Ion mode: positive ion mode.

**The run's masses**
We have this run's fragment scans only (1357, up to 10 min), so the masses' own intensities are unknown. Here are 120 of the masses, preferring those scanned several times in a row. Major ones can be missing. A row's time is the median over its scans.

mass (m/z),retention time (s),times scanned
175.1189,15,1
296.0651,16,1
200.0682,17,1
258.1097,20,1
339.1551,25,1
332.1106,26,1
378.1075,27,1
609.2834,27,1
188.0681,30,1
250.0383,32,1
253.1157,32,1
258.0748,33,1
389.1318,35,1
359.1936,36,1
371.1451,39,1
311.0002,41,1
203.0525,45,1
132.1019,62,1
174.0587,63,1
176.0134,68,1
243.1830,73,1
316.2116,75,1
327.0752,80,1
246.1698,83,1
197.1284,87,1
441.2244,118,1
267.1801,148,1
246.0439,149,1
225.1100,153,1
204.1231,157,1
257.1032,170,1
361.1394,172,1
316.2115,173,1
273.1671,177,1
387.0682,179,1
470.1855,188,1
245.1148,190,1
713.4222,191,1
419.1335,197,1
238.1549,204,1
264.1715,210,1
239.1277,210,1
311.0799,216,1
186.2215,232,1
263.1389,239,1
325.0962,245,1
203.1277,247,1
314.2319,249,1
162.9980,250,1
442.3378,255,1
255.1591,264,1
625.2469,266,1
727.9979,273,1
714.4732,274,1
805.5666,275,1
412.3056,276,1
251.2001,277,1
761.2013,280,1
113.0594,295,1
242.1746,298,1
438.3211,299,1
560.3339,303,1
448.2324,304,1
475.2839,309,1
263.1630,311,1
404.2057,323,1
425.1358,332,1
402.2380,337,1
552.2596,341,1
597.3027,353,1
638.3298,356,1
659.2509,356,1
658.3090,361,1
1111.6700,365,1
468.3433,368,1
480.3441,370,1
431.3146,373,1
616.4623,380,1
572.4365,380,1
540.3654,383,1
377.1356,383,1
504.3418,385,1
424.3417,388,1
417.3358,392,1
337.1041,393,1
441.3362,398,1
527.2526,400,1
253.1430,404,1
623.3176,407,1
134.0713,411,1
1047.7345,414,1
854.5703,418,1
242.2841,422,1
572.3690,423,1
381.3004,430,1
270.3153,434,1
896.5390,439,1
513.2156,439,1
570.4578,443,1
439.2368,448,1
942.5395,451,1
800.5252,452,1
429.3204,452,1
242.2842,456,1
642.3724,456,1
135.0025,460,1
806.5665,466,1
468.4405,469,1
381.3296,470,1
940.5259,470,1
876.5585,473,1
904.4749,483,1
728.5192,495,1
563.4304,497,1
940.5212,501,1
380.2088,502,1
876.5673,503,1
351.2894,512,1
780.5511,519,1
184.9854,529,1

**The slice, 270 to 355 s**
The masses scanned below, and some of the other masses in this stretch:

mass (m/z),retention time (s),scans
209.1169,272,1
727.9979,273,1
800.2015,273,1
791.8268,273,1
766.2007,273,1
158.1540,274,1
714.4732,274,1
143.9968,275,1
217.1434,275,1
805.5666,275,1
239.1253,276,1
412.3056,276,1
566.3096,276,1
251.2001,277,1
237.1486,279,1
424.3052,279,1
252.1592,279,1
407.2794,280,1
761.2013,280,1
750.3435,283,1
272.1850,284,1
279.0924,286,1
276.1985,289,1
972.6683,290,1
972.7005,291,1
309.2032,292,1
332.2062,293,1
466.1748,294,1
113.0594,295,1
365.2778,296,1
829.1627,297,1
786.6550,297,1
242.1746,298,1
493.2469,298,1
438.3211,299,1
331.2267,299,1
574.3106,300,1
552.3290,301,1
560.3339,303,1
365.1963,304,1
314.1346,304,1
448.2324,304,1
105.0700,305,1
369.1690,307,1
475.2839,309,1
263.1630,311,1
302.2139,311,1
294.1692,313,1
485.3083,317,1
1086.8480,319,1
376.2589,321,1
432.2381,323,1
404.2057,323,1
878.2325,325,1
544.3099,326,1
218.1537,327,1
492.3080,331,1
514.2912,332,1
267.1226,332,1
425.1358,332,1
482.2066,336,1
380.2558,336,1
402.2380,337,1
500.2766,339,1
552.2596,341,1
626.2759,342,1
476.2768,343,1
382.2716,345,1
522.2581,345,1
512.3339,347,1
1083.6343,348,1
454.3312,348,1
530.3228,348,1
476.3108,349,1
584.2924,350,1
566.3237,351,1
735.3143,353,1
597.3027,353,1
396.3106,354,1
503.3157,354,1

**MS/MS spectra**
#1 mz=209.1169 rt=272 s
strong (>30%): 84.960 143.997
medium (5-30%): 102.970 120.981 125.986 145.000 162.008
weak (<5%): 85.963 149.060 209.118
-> Ion formula probably C12H17O3+. This ion alone may not settle the call. Much of the strong signal is not assigned to this ion.

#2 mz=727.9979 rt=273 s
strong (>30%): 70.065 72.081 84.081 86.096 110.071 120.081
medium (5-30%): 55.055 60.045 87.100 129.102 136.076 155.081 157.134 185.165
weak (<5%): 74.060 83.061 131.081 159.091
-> Low-mass fragments fit 157.134 C8H17N2O+, 155.081 C7H11N2O2+, 129.102 C6H13N2O+, 120.081 C8H10N+, 110.071 C5H8N3+, 86.096 C5H12N+, 84.081 C5H10N+, 72.081 C4H10N+, 70.065 C4H8N+, 60.045 C2H6NO+, 55.055 C4H7+. Commonly read as 120.081 (phenylalanine immonium), 110.071 (histidine immonium), 86.096 (leucine or isoleucine immonium), though other structures fit.

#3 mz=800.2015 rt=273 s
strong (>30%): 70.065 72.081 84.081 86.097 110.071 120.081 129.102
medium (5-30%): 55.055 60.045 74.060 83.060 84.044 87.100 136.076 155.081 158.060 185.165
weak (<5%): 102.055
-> Low-mass fragments fit 155.081 C7H11N2O2+, 136.076 C8H10NO+, 129.102 C6H13N2O+, 120.081 C8H10N+, 110.071 C5H8N3+, 86.097 C5H12N+, 84.081 C5H10N+, 84.044 C4H6NO+, 83.060 C4H7N2+, 74.060 C3H8NO+, 72.081 C4H10N+, 70.065 C4H8N+, 60.045 C2H6NO+, 55.055 C4H7+. Commonly read as 120.081 (phenylalanine immonium), 110.071 (histidine immonium), 86.097 (leucine or isoleucine immonium), though other structures fit.

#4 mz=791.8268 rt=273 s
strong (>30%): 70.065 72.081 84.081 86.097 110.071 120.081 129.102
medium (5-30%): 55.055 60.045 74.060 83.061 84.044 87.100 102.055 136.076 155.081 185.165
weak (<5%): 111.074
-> Low-mass fragments fit 155.081 C7H11N2O2+, 136.076 C8H10NO+, 129.102 C6H13N2O+, 120.081 C8H10N+, 110.071 C5H8N3+, 102.055 C4H8NO2+, 86.097 C5H12N+, 84.081 C5H10N+, 84.044 C4H6NO+, 83.061 C4H7N2+, 74.060 C3H8NO+, 72.081 C4H10N+, 70.065 C4H8N+, 60.045 C2H6NO+, 55.055 C4H7+. Commonly read as 120.081 (phenylalanine immonium), 110.071 (histidine immonium), 86.097 (leucine or isoleucine immonium), though other structures fit.

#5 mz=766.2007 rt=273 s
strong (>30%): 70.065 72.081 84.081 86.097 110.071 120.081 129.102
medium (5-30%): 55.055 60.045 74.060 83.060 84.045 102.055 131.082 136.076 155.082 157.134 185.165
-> Low-mass fragments fit 157.134 C8H17N2O+, 155.082 C7H11N2O2+, 136.076 C8H10NO+, 131.082 C5H11N2O2+, 129.102 C6H13N2O+, 120.081 C8H10N+, 110.071 C5H8N3+, 102.055 C4H8NO2+, 86.097 C5H12N+, 84.081 C5H10N+, 84.045 C4H6NO+, 83.060 C4H7N2+, 74.060 C3H8NO+, 72.081 C4H10N+, 70.065 C4H8N+, 60.045 C2H6NO+, 55.055 C4H7+. Commonly read as 120.081 (phenylalanine immonium), 110.071 (histidine immonium), 86.097 (leucine or isoleucine immonium), though other structures fit.

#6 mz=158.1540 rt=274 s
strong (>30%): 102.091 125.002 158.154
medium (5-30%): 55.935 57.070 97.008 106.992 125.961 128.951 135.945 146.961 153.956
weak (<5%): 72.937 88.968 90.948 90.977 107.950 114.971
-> C9H20NO+; most likely C9H19NO as [M+H]+. No structure assigned.

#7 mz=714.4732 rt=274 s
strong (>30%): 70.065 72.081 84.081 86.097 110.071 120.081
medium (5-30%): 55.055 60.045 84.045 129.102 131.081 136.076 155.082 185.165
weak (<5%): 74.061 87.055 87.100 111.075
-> Low-mass fragments fit 155.082 C7H11N2O2+, 136.076 C8H10NO+, 131.081 C5H11N2O2+, 129.102 C6H13N2O+, 120.081 C8H10N+, 110.071 C5H8N3+, 86.097 C5H12N+, 84.081 C5H10N+, 84.045 C4H6NO+, 72.081 C4H10N+, 70.065 C4H8N+, 60.045 C2H6NO+, 55.055 C4H7+. Commonly read as 120.081 (phenylalanine immonium), 110.071 (histidine immonium), 84.081 (lysine or pipecolate immonium), though other structures fit.

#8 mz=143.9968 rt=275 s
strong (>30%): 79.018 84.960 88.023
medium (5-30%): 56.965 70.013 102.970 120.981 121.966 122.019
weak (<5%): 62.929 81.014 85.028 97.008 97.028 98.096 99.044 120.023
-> Likely inorganic or metal-containing ion. A better scan would help confirm this. Confidence 0.78.

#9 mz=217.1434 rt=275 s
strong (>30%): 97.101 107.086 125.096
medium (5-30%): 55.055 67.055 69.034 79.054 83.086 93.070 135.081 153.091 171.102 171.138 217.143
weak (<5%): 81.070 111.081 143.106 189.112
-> Tentatively azelaic acid monoethyl ester, CCOC(=O)CCCCCCCC(=O)O (C11H20O4, [M+H]+). Confidence 0.54.
Annotated peaks:
- 55.055 C4H7+ (C7H14O4 lost)
- 67.055 C5H7+ (C6H14O4 lost)
- 69.034 C4H5O+ (C7H16O3 lost)
- 79.054 C6H7+
- 81.070 C6H9+ (C5H12O4 lost)
- 83.086 C6H11+ (C5H10O4 lost)
- 93.070 C7H9+
- 97.101 C7H13+ (C4H8O4 lost)
- 107.086 C8H11+
- 125.096 C8H13O+ (C3H8O3 lost)
- 135.081 C9H11O+
- 143.106 C8H15O2+ (C3H6O2 lost)
- 153.091 C9H13O2+
- 171.102 C9H15O3+ (C2H6O lost)
- 171.138 C10H19O2+ (CH2O2 lost)
- 217.143 C11H21O4+ (precursor)
Structure candidates for C11H20O4 [M+H]+, most likely first:
- 0.54 azelaic acid monoethyl ester, CCOC(=O)CCCCCCCC(=O)O
- 0.03 Undecanedioic acid, O=C(O)CCCCCCCCCC(=O)O
- 0.43 something else

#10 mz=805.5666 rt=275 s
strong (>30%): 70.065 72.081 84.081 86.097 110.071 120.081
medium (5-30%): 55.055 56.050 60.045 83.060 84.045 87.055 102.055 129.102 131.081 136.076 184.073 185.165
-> Low-mass fragments fit 131.081 C5H11N2O2+, 120.081 C8H10N+, 110.071 C5H8N3+, 102.055 C4H8NO2+, 87.055 C3H7N2O+, 86.097 C5H12N+, 84.081 C5H10N+, 84.045 C4H6NO+, 83.060 C4H7N2+, 72.081 C4H10N+, 70.065 C4H8N+, 60.045 C2H6NO+, 56.050 C3H6N+, 55.055 C4H7+. Commonly read as 120.081 (phenylalanine immonium), 110.071 (histidine immonium), 84.081 (lysine or pipecolate immonium), though other structures fit.

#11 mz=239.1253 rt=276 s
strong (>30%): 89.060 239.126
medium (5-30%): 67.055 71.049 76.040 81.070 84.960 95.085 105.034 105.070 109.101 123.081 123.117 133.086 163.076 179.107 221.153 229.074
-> Appears at about the same time as scan 9, and together they fit one molecule, C11H20O4, as [M+H]+ there and [M+Na]+ here. The ion is then C11H20NaO4+.
Annotated peaks:
- 67.055 C5H7+ (C6H13NaO4 lost)
- 71.049 C4H7O+ (C7H13NaO3 lost)
- 81.070 C6H9+ (C5H11NaO4 lost)
- 89.060 C4H9O2+ (C7H11NaO2 lost)
- 95.085 C7H11+ (C4H9NaO4 lost)
- 105.034 C7H5O+
- 105.070 C8H9+
- 109.101 C8H13+ (C3H7NaO4 lost)
- 123.081 C8H11O+
- 123.117 C9H15+ (C2H5NaO4 lost)
- 133.086 C6H13O3+ (C5H7NaO lost)
- 179.107 C11H15O2+
- 239.126 C11H20NaO4+ (precursor)

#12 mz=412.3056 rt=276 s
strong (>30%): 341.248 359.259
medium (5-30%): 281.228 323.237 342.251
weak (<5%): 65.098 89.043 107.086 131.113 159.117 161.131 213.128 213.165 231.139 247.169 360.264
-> Tentatively Norcholic acid, CC(CC(=O)O)C1CCC2C3C(O)CC4CC(O)CCC4(C)C3CC(O)C12C (C23H38O5, [M+NH4]+). Confidence 0.63. Class: Steroids and steroid derivatives.
Annotated peaks:
- 213.128 C15H17O+
- 323.237 C23H31O+
- 341.248 C23H33O2+
- 359.259 C23H35O3+ (2 H2O + NH3 lost)
Structure candidates for C23H38O5 [M+NH4]+, most likely first:
- 0.63 Norcholic acid, CC(CC(=O)O)C1CCC2C3C(O)CC4CC(O)CCC4(C)C3CC(O)C12C
- 0.08 Noravicholic acid, CC(CC(=O)O)C1C(O)CC2C3C(O)CC4CC(O)CCC4(C)C3CCC21C
- 0.05 CC(CCC(=O)O)C1CCC2C1C(O)CC1C2C(O)CC2CC(O)CCC21C
- 0.03 CC12CCC(O)CC1CC(O)C1C2CC(O)C2(C)C(CCCC(=O)O)CCC12
- 0.03 CC(CCC(=O)O)C1CCC2C3C(O)CC4CC(O)CCC4C3CC(O)C12C
- 0.18 something else

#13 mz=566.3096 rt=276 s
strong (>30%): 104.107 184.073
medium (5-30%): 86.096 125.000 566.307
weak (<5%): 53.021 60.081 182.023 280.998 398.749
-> Ion formula probably C26H49NO10P+. Confidence 0.63.
Annotated peaks:
- 86.096 C5H12N+
- 104.107 C5H14NO+
- 125.000 C2H6O4P+
- 184.073 C5H15NO4P+
- 566.307 C26H49NO10P+ (precursor)

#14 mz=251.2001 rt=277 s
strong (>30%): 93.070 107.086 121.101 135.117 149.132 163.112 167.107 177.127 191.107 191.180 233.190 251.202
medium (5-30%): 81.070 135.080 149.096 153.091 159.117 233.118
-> Mass differences fit H2O to 233.190, C2H4O2 to 191.180. Low-mass fragments fit 163.112 C11H15O+, 149.132 C11H17+, 149.096 C10H13O+, 135.117 C10H15+, 135.080 C9H11O+, 121.101 C9H13+, 107.086 C8H11+, 93.070 C7H9+, 81.070 C6H9+.

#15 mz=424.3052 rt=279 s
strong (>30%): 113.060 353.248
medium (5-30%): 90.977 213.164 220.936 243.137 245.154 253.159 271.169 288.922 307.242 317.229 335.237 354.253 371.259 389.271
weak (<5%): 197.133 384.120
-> Tentatively 7-Ketodeoxycholic acid, CC(CCC(=O)O)C1CCC2C3C(=O)CC4CC(O)CCC4(C)C3CC(O)C12C (C24H38O5, [M+NH4]+). Confidence 0.60.
Annotated peaks:
- 113.060 C6H9O2+
- 213.164 C16H21+
- 307.242 C23H31+
- 335.237 C24H31O+
- 353.248 C24H33O2+
- 371.259 C24H35O3+ (2 H2O + NH3 lost)
- 389.271 C24H37O4+ (H2O + NH3 lost)
Structure candidates for C24H38O5 [M+NH4]+, most likely first:
- 0.60 7-Ketodeoxycholic acid, CC(CCC(=O)O)C1CCC2C3C(=O)CC4CC(O)CCC4(C)C3CC(O)C12C
- 0.04 CC(CCC(=O)O)C1CC(=O)C2C3CCC4CC(O)CCC4(C)C3CC(O)C12C
- 0.36 something else

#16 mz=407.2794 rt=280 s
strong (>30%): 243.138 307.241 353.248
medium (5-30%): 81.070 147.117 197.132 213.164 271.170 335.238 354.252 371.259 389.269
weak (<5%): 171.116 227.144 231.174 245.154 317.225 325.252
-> Elutes with scan 15, and together they fit one molecule, C24H38O5, as [M+NH4]+ there and [M+H]+ here. Going by this scan only: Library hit: 3-alpha-7-beta-12-keto; C24H38O5; [M+H]+; CC(CCC(=O)O)C1CCC2C3C(O)CC4CC(O)CCC4(C)C3CC(=O)C12C. (Lipids and lipid-like molecules / Steroids and steroid derivatives).
Annotated peaks:
- 81.070 C6H9+
- 147.117 C11H15+
- 171.116 C13H15+
- 197.132 C15H17+
- 213.164 C16H21+ (C8H18O5 lost)
- 231.174 C16H23O+ (C8H16O4 lost)
- 245.154 C16H21O2+ (C8H18O3 lost)
- 307.241 C23H31+
- 317.225 C24H29+
- 325.252 C23H33O+
- 335.238 C24H31O+
- 353.248 C24H33O2+ (3 H2O lost)
- 371.259 C24H35O3+ (2 H2O lost)
- 389.269 C24H37O4+ (H2O lost)

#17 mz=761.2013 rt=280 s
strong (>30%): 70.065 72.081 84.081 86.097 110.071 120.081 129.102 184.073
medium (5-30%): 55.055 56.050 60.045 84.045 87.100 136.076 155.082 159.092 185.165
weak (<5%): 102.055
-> Low-mass fragments fit 159.092 C10H11N2+, 136.076 C8H10NO+, 129.102 C6H13N2O+, 120.081 C8H10N+, 110.071 C5H8N3+, 86.097 C5H12N+, 84.081 C5H10N+, 84.045 C4H6NO+, 72.081 C4H10N+, 70.065 C4H8N+, 60.045 C2H6NO+, 56.050 C3H6N+, 55.055 C4H7+. Commonly read as 120.081 (phenylalanine immonium), 110.071 (histidine immonium), 84.081 (lysine or pipecolate immonium), though other structures fit.

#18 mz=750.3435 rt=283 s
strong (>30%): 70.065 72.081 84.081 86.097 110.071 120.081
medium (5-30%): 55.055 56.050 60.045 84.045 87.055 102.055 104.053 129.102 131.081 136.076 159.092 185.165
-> Tentative formulas, best first: C28H56N5O16S+, score 0.18. Low-mass fragments fit 159.092 C10H11N2+, 136.076 C8H10NO+, 131.081 C5H11N2O2+, 129.102 C6H13N2O+, 120.081 C8H10N+, 110.071 C5H8N3+, 102.055 C4H8NO2+, 87.055 C3H7N2O+, 86.097 C5H12N+, 84.081 C5H10N+, 84.045 C4H6NO+, 72.081 C4H10N+, 70.065 C4H8N+, 60.045 C2H6NO+, 56.050 C3H6N+, 55.055 C4H7+. Commonly read as 136.076 (tyrosine immonium), 120.081 (phenylalanine immonium), 110.071 (histidine immonium), though other structures fit.

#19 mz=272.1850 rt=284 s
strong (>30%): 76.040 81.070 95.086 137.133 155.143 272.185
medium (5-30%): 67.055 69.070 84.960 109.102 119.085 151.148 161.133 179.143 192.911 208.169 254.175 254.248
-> Tentatively the lipid FA 12:1;O amide of glycine (C14H25NO4, [M+H]+). Confidence 0.64.
Annotated peaks:
- 67.055 C5H7+
- 69.070 C5H9+
- 76.040 C2H6NO2+ (C12H20O2 lost)
- 81.070 C6H9+ (C8H17NO4 lost)
- 95.086 C7H11+ (C7H15NO4 lost)
- 109.102 C8H13+ (C6H13NO4 lost)
- 119.085 C9H11+
- 137.133 C10H17+ (C4H9NO4 lost)
- 151.148 C11H19+ (C3H7NO4 lost)
- 155.143 C10H19O+ (C4H7NO3 lost)
- 161.133 C12H17+
- 179.143 C12H19O+ (C2H7NO3 lost)
- 208.169 C13H22NO+ (CH2O2 + H2O lost)
- 254.175 C14H24NO3+ (H2O lost)
- 272.185 C14H26NO4+ (precursor)

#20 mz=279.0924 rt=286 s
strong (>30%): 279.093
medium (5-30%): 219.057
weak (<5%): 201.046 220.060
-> Ion formula probably C18H16OP+.

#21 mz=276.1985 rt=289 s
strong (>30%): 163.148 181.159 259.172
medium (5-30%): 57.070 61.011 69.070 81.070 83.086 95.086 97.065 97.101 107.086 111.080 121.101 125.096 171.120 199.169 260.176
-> Tentative formulas, best first: C14H30NO2S+, score 0.78. Top candidate: [M+H]+ of C14H29NO2S. Under C14H30NO2S+: fragment formulas: 259.172 C14H27O2S+, 199.169 C12H23O2+, 181.159 C12H21O+, 171.120 C10H19S+, 163.148 C12H19+, 125.096 C8H13O+, 121.101 C9H13+, 111.080 C7H11O+, 107.086 C8H11+, 97.101 C7H13+, 97.065 C6H9O+, 95.086 C7H11+, 83.086 C6H11+, 81.070 C6H9+, 69.070 C5H9+, 61.011 C2H5S+, 57.070 C4H9+. Mass differences fit NH3 to 259.172.

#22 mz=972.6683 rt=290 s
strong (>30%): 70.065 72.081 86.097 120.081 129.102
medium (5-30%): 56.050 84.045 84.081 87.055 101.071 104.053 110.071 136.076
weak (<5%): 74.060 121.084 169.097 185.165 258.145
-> Low-mass fragments fit 136.076 C8H10NO+, 120.081 C8H10N+, 110.071 C5H8N3+, 101.071 C4H9N2O+, 87.055 C3H7N2O+, 86.097 C5H12N+, 84.081 C5H10N+, 84.045 C4H6NO+, 72.081 C4H10N+, 70.065 C4H8N+, 56.050 C3H6N+. Commonly read as 136.076 (tyrosine immonium), 120.081 (phenylalanine immonium), 110.071 (histidine immonium), though other structures fit.

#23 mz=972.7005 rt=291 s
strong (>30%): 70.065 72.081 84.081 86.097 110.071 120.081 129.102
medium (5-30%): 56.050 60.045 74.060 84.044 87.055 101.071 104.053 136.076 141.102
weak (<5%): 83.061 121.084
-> Low-mass fragments fit 141.102 C7H13N2O+, 136.076 C8H10NO+, 129.102 C6H13N2O+, 120.081 C8H10N+, 110.071 C5H8N3+, 101.071 C4H9N2O+, 87.055 C3H7N2O+, 86.097 C5H12N+, 84.081 C5H10N+, 84.044 C4H6NO+, 74.060 C3H8NO+, 72.081 C4H10N+, 70.065 C4H8N+, 60.045 C2H6NO+, 56.050 C3H6N+. Commonly read as 136.076 (tyrosine immonium), 120.081 (phenylalanine immonium), 110.071 (histidine immonium), though other structures fit.

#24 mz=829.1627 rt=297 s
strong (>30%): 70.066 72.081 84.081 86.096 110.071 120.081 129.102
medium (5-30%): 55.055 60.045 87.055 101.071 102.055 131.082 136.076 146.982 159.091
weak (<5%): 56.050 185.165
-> Low-mass fragments fit 159.091 C10H11N2+, 136.076 C8H10NO+, 131.082 C5H11N2O2+, 120.081 C8H10N+, 110.071 C5H8N3+, 102.055 C4H8NO2+, 101.071 C4H9N2O+, 87.055 C3H7N2O+, 86.096 C5H12N+, 84.081 C5H10N+, 72.081 C4H10N+, 70.066 C4H8N+, 60.045 C2H6NO+, 55.055 C4H7+. Commonly read as 136.076 (tyrosine immonium), 120.081 (phenylalanine immonium), 110.071 (histidine immonium), though other structures fit.

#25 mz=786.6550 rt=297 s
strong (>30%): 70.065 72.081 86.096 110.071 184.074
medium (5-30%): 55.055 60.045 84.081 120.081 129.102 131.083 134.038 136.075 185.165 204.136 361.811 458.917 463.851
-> Low-mass fragments fit 120.081 C8H10N+, 110.071 C5H8N3+, 86.096 C5H12N+, 84.081 C5H10N+, 72.081 C4H10N+, 70.065 C4H8N+, 60.045 C2H6NO+, 55.055 C4H7+. Commonly read as 120.081 (phenylalanine immonium), 110.071 (histidine immonium), 84.081 (lysine or pipecolate immonium), though other structures fit.

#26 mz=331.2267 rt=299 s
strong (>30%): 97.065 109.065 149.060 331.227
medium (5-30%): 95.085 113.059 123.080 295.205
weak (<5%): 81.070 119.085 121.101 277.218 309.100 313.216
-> C21H30O3, [M+H]+: 21-hydroxyprogesterone64-85-7 or an isomer (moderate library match). CC12CCC(=O)C=C1CCC1C2CCC2(C)C(C(=O)CO)CCC12.
Annotated peaks:
- 81.070 C6H9+
- 95.085 C7H11+
- 97.065 C6H9O+
- 109.065 C7H9O+
- 119.085 C9H11+
- 121.101 C9H13+
- 123.080 C8H11O+
- 295.205 C21H27O+ (2 H2O lost)
- 313.216 C21H29O2+ (H2O lost)
- 331.227 C21H31O3+ (precursor)

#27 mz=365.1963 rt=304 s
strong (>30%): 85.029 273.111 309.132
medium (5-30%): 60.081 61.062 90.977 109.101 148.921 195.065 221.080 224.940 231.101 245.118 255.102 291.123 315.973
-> Ion formula probably C20H29O6+. Confidence 0.76.
Annotated peaks:
- 85.029 C4H5O2+
- 109.101 C8H13+
- 195.065 C10H11O4+ (C10H18O2 lost)
- 221.080 C12H13O4+ (C8H16O2 lost)
- 231.101 C14H15O3+ (C6H14O3 lost)
- 245.118 C15H17O3+ (C5H12O3 lost)
- 291.123 C16H19O5+ (C4H10O lost)
- 309.132 C16H21O6+ (C4H8 lost)

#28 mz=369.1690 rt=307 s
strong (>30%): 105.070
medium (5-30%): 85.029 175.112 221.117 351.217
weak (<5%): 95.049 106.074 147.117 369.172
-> Ion formula C22H25O5+; adduct and structure open. Confidence 0.94.
Annotated peaks:
- 85.029 C4H5O2+
- 105.070 C8H9+
- 175.112 C12H15O+ (C10H10O4 lost)
- 221.117 C13H17O3+ (C9H8O2 lost)
- 369.172 C22H25O5+ (precursor)

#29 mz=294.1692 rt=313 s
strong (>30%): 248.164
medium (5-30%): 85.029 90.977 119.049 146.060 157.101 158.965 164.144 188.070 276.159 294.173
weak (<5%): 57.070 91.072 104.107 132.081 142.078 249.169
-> Ion formula probably C16H24NO4+. Confidence 0.59.
Annotated peaks:
- 85.029 C4H5O2+
- 119.049 C8H7O+ (C8H17NO3 lost)
- 132.081 C9H10N+ (C7H14O4 lost)
- 146.060 C9H8NO+ (C7H16O3 lost)
- 157.101 C12H13+ (C4H11NO4 lost)
- 164.144 C11H18N+ (C5H6O4 lost)
- 248.164 C15H22NO2+ (CH2O2 lost)
- 276.159 C16H22NO3+ (H2O lost)
- 294.173 C16H24NO4+ (precursor)

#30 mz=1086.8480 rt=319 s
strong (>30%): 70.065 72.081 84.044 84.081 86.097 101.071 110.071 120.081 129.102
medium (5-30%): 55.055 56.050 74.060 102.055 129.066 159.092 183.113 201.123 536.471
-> Low-mass fragments fit 159.092 C10H11N2+, 129.102 C6H13N2O+, 129.066 C5H9N2O2+, 120.081 C8H10N+, 110.071 C5H8N3+, 102.055 C4H8NO2+, 101.071 C4H9N2O+, 86.097 C5H12N+, 84.081 C5H10N+, 84.044 C4H6NO+, 74.060 C3H8NO+, 72.081 C4H10N+, 70.065 C4H8N+, 56.050 C3H6N+, 55.055 C4H7+. Commonly read as 120.081 (phenylalanine immonium), 110.071 (histidine immonium), 86.097 (leucine or isoleucine immonium), though other structures fit.

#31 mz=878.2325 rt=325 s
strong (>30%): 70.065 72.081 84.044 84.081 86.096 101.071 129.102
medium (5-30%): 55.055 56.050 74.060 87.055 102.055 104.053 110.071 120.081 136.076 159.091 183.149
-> Low-mass fragments fit 159.091 C10H11N2+, 136.076 C8H10NO+, 129.102 C6H13N2O+, 120.081 C8H10N+, 110.071 C5H8N3+, 102.055 C4H8NO2+, 101.071 C4H9N2O+, 87.055 C3H7N2O+, 86.096 C5H12N+, 84.081 C5H10N+, 84.044 C4H6NO+, 74.060 C3H8NO+, 72.081 C4H10N+, 70.065 C4H8N+, 56.050 C3H6N+, 55.055 C4H7+. Commonly read as 120.081 (phenylalanine immonium), 110.071 (histidine immonium), 86.096 (leucine or isoleucine immonium), though other structures fit.

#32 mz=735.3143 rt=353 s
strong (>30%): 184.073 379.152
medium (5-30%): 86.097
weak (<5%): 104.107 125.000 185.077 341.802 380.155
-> Level 4: C25H56N2O20P+.
Annotated peaks:
- 86.097 C5H12N+
- 184.073 C5H15NO4P+

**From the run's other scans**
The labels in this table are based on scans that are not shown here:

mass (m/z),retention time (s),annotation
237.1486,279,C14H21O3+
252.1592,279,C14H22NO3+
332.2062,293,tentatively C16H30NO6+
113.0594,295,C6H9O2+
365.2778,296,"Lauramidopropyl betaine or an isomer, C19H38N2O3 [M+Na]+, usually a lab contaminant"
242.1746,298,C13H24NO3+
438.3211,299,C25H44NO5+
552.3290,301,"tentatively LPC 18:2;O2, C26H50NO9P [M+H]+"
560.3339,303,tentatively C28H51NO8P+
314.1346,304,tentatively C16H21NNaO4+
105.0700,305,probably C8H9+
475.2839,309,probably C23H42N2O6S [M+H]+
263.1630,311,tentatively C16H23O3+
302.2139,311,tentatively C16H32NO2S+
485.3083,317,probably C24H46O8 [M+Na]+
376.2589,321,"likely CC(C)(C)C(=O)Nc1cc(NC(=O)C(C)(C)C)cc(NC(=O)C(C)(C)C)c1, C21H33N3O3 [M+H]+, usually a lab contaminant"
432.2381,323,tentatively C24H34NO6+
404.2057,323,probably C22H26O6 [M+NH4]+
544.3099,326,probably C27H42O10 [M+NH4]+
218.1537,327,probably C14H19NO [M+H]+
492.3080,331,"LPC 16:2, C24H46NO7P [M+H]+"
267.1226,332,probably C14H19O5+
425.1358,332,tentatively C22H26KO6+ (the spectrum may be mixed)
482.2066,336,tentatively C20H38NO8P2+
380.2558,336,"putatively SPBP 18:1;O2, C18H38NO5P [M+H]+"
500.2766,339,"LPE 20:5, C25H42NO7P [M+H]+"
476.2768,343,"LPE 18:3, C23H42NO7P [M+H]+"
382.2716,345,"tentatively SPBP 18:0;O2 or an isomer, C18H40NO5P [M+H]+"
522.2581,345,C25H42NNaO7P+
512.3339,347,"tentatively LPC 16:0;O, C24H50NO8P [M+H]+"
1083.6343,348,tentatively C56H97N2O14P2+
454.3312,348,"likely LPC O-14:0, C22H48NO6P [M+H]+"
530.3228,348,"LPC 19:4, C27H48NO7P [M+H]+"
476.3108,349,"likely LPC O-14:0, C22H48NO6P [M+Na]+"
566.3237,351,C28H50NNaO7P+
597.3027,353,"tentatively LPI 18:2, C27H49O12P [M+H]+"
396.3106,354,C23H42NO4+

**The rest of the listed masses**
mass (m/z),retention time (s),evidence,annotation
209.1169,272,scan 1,tentatively C12H17O3+ (the spectrum may be mixed)
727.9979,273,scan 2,unknown
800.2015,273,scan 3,unknown
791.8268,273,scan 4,unknown
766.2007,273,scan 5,unknown
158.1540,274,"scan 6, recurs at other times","probably C9H19NO [M+H]+ (perhaps background, or a peak's tail)"
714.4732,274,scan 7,unknown
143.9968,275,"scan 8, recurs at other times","probably an inorganic or metal-containing ion (perhaps background, or a peak's tail)"
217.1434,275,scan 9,"tentatively azelaic acid monoethyl ester, C11H20O4 [M+H]+"
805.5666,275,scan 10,unknown
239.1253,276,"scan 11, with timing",probably [M+Na]+ of the molecule that gives 217.1434 (tentatively azelaic acid monoethyl ester)
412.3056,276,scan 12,"tentatively Norcholic acid, C23H38O5 [M+NH4]+"
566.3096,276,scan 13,tentatively C26H49NO10P+
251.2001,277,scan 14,unknown
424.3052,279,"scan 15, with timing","tentatively 7-Ketodeoxycholic acid, C24H38O5 [M+NH4]+, though it may just be [M+NH4]+ of the molecule that gives 407.2794 (putatively 3-alpha-7-beta-12-keto)"
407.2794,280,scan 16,"putatively 3-alpha-7-beta-12-keto, C24H38O5 [M+H]+"
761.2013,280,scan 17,unknown
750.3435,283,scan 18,unknown
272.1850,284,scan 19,"tentatively FA 12:1;O amide of glycine, C14H25NO4 [M+H]+"
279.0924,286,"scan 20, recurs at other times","tentatively C18H16OP+ (perhaps background, or a peak's tail)"
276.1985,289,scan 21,unknown
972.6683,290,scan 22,unknown
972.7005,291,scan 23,unknown
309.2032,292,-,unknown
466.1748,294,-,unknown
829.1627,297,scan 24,unknown
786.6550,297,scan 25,unknown
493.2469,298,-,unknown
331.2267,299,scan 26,"tentatively 21-hydroxyprogesterone64-85-7 or an isomer, C21H30O3 [M+H]+"
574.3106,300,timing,probably [M+Na]+ of the molecule that gives 552.3290 (tentatively LPC 18:2;O2)
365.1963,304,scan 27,tentatively C20H29O6+
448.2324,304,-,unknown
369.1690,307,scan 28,C22H25O5+
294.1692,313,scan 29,tentatively C16H24NO4+
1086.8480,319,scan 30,unknown
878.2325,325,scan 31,unknown
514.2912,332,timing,probably [M+Na]+ of the molecule that gives 492.3080 (LPC 16:2)
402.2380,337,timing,probably [M+Na]+ of the molecule that gives 380.2558 (putatively SPBP 18:1;O2)
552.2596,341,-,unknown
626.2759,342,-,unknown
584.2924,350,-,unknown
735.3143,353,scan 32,C25H56N2O20P+
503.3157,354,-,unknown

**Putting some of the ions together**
- At 275 s, 2 masses probably come from one molecule, tentatively azelaic acid monoethyl ester (C11H20O4): 217.1434 [M+H]+ and 239.1253 [M+Na]+.
- At 301 s, 2 masses probably come from one molecule, tentatively LPC 18:2;O2 (C26H50NO9P): 552.3290 [M+H]+ and 574.3106 [M+Na]+.
- At 331 s, 2 masses probably come from one molecule, LPC 16:2 (C24H46NO7P): 492.3080 [M+H]+ and 514.2912 [M+Na]+.
- At 336 s, 2 masses probably come from one molecule, putatively SPBP 18:1;O2 (C18H38NO5P): 380.2558 [M+H]+ and 402.2380 [M+Na]+.